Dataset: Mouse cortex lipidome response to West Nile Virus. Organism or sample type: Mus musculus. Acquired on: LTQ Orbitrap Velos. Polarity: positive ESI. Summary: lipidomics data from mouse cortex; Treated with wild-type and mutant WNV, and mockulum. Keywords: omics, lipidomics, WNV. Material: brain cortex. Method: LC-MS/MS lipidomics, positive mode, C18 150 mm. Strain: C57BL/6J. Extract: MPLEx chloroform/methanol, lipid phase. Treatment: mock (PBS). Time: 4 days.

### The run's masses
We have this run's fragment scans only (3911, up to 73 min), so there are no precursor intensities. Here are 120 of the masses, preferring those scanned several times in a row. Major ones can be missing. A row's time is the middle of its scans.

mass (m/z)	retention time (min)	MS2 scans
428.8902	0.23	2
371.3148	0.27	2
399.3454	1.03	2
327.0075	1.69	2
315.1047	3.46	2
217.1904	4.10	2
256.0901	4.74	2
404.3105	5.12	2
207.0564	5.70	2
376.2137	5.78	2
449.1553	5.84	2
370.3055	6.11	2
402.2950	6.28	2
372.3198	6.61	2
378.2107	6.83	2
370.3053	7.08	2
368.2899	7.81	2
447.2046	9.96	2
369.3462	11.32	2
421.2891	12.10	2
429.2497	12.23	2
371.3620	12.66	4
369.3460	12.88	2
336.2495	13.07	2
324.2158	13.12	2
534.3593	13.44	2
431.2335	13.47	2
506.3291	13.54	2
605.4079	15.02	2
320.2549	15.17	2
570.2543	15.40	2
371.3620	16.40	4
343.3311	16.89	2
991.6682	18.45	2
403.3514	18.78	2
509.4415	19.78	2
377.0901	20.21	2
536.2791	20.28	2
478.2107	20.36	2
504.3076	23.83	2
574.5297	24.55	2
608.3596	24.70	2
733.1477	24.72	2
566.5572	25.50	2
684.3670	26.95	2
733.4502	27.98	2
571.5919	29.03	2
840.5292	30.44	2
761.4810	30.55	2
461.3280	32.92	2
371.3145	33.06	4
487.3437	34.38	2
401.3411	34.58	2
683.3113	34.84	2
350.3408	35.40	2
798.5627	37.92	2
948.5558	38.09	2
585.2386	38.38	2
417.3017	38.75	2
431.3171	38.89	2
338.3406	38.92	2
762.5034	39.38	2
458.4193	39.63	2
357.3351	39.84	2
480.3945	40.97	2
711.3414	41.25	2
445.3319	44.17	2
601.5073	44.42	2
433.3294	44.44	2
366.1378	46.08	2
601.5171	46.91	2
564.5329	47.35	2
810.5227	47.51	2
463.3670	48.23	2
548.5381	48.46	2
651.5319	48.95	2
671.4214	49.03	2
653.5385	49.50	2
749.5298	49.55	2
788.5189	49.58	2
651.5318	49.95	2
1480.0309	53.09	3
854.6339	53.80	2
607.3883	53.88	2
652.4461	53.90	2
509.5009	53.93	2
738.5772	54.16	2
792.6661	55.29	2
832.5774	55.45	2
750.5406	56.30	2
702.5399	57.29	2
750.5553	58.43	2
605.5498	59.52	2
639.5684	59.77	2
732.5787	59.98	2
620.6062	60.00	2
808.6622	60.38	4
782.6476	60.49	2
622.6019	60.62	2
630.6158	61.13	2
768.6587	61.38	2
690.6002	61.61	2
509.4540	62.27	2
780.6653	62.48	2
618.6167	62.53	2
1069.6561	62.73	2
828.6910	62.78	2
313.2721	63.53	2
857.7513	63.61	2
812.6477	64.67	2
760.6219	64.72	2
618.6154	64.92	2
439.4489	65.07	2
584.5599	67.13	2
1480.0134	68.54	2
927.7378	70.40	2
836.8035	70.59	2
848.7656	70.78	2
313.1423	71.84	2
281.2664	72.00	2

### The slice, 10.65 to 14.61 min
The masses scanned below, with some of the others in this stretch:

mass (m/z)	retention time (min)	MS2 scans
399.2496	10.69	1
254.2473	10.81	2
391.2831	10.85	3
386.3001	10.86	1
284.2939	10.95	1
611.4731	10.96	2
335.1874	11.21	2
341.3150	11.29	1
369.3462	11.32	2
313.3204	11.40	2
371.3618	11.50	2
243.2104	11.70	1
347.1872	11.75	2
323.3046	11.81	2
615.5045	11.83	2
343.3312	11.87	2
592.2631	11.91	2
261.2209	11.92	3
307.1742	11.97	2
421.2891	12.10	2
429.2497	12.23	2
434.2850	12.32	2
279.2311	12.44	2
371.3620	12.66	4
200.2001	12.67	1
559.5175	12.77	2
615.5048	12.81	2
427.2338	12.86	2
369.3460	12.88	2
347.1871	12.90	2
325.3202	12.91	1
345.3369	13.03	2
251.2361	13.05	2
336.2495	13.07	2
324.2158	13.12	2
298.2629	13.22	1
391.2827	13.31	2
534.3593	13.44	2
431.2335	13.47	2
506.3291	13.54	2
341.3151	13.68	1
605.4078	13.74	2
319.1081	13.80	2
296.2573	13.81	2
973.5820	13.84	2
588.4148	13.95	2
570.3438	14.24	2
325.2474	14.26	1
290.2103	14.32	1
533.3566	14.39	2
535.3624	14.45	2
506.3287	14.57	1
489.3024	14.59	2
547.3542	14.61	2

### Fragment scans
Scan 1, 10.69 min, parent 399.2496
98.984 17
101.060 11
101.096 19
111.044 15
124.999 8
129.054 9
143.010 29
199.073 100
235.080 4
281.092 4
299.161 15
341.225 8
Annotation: Likely Tri(butoxyethyl)phosphate, CCCCOCCOP(=O)(OCCOCCCC)OCCOCCCC or a close isomer (C18H39O7P, [M+H]+). Estimated probability 0.88. Likely class: Organic phosphoric acids and derivatives.
Ranked candidates for C18H39O7P [M+H]+: Tri(butoxyethyl)phosphate, CCCCOCCOP(=O)(OCCOCCCC)OCCOCCCC (0.44); not listed (0.56)

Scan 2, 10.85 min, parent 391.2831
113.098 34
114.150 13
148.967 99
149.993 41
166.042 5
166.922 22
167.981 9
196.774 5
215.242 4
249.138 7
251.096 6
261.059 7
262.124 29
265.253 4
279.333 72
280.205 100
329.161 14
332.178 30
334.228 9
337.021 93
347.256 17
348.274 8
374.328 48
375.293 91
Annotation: Tentative composition C24H39O4+. Some main peaks are unassigned, so the spectrum may be mixed.

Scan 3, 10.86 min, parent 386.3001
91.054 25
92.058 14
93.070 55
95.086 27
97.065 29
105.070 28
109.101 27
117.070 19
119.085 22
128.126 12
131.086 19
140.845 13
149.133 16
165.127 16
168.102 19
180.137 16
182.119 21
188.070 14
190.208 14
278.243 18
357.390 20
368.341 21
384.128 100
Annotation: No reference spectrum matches. Formula: undetermined. Low-mass fragments fit 109.101 C8H13+, 105.070 C8H9+, 97.065 C6H9O+, 95.086 C7H11+, 93.070 C7H9+.

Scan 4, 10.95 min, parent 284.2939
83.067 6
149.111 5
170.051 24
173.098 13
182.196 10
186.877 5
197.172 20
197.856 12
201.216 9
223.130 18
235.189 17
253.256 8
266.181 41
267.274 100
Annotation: Tentative composition C18H38NO+.

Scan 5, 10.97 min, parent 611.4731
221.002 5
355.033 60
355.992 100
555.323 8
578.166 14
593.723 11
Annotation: Likely siloxane background ion. A better scan would help confirm this. Estimated probability 0.93.

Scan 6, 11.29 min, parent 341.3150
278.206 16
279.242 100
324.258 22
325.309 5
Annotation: Tentative composition C20H41N2O2+. Estimated probability 0.82.

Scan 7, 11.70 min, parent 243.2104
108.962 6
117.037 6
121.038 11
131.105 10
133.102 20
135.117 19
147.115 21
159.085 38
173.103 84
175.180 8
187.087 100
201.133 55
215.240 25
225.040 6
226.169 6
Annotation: Tentative composition C18H27+. May be an in-source fragment. Some main peaks are unassigned, so the spectrum may be mixed.

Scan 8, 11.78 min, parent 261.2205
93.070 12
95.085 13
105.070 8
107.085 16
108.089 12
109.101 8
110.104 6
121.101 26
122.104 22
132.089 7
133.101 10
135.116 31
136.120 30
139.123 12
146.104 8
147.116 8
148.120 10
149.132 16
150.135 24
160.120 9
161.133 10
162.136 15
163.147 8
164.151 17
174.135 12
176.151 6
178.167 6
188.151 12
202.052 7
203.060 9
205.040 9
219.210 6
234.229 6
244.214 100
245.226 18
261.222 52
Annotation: Tentative composition C18H29O+. Some main peaks are unassigned, so the spectrum may be mixed.

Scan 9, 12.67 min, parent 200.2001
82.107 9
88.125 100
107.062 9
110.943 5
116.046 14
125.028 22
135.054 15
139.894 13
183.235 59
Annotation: Composition C12H26NO+; not identified further. Some main peaks are unassigned, so the spectrum may be mixed.

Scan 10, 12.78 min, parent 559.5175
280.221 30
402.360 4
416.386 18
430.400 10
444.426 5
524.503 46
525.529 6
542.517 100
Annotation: Tentative composition C36H67N2O2+. A better scan would help confirm this. Estimated probability 0.80.

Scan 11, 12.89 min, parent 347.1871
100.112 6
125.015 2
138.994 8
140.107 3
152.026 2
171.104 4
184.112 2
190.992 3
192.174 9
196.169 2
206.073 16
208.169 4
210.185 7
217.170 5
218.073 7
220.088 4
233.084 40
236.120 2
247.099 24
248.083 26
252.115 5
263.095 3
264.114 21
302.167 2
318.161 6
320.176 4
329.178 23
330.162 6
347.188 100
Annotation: Ion C20H28ClN2O+, likely [M+H]+ of C20H27ClN2O; structure open. Estimated probability 0.86.

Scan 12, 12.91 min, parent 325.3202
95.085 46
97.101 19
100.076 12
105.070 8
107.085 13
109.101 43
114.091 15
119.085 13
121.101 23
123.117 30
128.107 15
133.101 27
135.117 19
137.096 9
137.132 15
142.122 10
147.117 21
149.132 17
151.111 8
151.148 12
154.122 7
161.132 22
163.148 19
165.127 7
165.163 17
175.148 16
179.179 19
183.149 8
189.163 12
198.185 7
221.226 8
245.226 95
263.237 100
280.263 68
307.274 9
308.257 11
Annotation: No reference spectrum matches. Formula candidates: C20H41N2O+ 0.29. Precursor loses C2H7N to 280.263. Low-mass fragments fit 123.117 C9H15+, 121.101 C9H13+, 109.101 C8H13+, 97.101 C7H13+, 95.085 C7H11+.

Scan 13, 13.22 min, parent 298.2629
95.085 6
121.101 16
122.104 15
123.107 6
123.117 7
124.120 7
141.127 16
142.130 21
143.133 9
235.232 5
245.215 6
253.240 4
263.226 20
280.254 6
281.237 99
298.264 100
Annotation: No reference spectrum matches. Formula: undetermined. Precursor loses NH3 to 281.237, H2O + NH3 to 263.226. Low-mass fragments fit 95.085 C7H11+.

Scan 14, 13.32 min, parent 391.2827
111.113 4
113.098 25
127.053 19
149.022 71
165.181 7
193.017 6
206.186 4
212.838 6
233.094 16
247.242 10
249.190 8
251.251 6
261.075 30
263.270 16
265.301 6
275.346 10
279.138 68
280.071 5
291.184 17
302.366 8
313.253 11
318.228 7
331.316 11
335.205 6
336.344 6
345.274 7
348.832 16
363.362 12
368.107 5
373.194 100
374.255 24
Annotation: Assigned ions: 313.253 C22H33O+, 247.242 C18H31+, 149.022 C8H5O3+. Tentative composition C24H39O4+. Some main peaks are unassigned, so the spectrum may be mixed.

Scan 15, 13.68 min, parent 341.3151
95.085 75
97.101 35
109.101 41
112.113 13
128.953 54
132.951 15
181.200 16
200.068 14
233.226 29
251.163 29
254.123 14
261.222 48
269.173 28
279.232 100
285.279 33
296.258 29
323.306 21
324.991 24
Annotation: Tentative composition C20H41N2O2+. This spectrum alone may not be enough to confirm it.

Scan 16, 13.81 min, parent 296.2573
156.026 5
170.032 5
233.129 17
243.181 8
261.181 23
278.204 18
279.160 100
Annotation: Tentative composition C18H34NO2+. Some main peaks are unassigned, so the spectrum may be mixed.

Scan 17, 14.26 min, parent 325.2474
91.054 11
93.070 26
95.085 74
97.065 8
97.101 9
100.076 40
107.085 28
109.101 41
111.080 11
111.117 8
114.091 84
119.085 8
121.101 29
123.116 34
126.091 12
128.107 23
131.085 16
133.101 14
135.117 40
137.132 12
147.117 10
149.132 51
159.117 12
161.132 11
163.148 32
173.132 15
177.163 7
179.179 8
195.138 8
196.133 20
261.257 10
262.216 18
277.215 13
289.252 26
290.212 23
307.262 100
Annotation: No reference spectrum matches. Formula: undetermined. Precursor loses H2O + NH3 to 290.212. Low-mass fragments fit 149.132 C11H17+, 114.091 C6H12NO+, 109.101 C8H13+, 100.076 C5H10NO+, 95.085 C7H11+.

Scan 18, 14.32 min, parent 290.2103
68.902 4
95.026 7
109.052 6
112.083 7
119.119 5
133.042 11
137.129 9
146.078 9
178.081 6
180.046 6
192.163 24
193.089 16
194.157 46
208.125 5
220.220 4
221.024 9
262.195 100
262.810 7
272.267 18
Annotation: Tentative composition C18H28NO2+.

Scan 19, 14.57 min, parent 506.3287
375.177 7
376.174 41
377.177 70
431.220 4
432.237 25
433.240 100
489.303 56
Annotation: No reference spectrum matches. Formula candidates: C29H48NO4S+ 0.27. Precursor loses NH3 to 489.303.

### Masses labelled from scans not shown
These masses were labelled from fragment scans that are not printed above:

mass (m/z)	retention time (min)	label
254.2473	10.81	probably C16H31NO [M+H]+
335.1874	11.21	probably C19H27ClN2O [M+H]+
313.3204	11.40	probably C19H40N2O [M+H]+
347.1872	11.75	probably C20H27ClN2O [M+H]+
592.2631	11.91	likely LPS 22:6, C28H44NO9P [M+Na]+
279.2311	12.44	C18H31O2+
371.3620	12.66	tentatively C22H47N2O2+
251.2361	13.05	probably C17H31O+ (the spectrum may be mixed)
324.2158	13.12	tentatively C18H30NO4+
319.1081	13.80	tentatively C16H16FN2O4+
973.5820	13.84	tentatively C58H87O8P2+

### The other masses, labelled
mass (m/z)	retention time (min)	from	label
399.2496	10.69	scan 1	likely Tri(butoxyethyl)phosphate or an isomer, C18H39O7P [M+H]+, usually a lab contaminant
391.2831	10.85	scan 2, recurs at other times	tentatively C24H39O4+ (the spectrum may be mixed) (perhaps background, or a peak's tail)
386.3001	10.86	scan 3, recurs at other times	unknown (perhaps background, or a peak's tail)
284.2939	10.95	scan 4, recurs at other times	tentatively C18H38NO+ (perhaps background, or a peak's tail)
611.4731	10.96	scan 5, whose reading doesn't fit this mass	unknown
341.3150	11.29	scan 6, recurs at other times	tentatively C20H41N2O2+ (perhaps background, or a peak's tail)
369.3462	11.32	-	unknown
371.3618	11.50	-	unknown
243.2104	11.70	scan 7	tentatively C18H27+ (the spectrum may be mixed)
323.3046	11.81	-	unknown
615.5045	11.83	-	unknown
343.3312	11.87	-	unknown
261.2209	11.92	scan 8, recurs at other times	tentatively C18H29O+ (the spectrum may be mixed) (perhaps background, or a peak's tail)
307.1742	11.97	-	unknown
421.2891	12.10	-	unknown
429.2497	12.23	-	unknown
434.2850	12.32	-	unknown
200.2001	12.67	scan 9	probably C12H26NO+ (the spectrum may be mixed)
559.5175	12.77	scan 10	tentatively C36H67N2O2+
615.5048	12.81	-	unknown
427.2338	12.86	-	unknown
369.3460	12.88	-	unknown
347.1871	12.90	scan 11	probably C20H27ClN2O [M+H]+
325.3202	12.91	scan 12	unknown
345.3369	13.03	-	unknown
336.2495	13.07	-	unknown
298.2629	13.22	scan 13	unknown
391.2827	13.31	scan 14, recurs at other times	tentatively C24H39O4+ (the spectrum may be mixed) (perhaps background, or a peak's tail)
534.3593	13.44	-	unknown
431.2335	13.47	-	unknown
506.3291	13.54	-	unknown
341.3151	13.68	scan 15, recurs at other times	tentatively C20H41N2O2+ (perhaps background, or a peak's tail)
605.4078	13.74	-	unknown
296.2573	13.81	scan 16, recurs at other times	tentatively C18H34NO2+ (the spectrum may be mixed) (perhaps background, or a peak's tail)
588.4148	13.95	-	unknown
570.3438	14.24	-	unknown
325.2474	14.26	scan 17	unknown
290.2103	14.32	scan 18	tentatively C18H28NO2+
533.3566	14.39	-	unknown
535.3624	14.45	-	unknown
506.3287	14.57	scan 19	unknown
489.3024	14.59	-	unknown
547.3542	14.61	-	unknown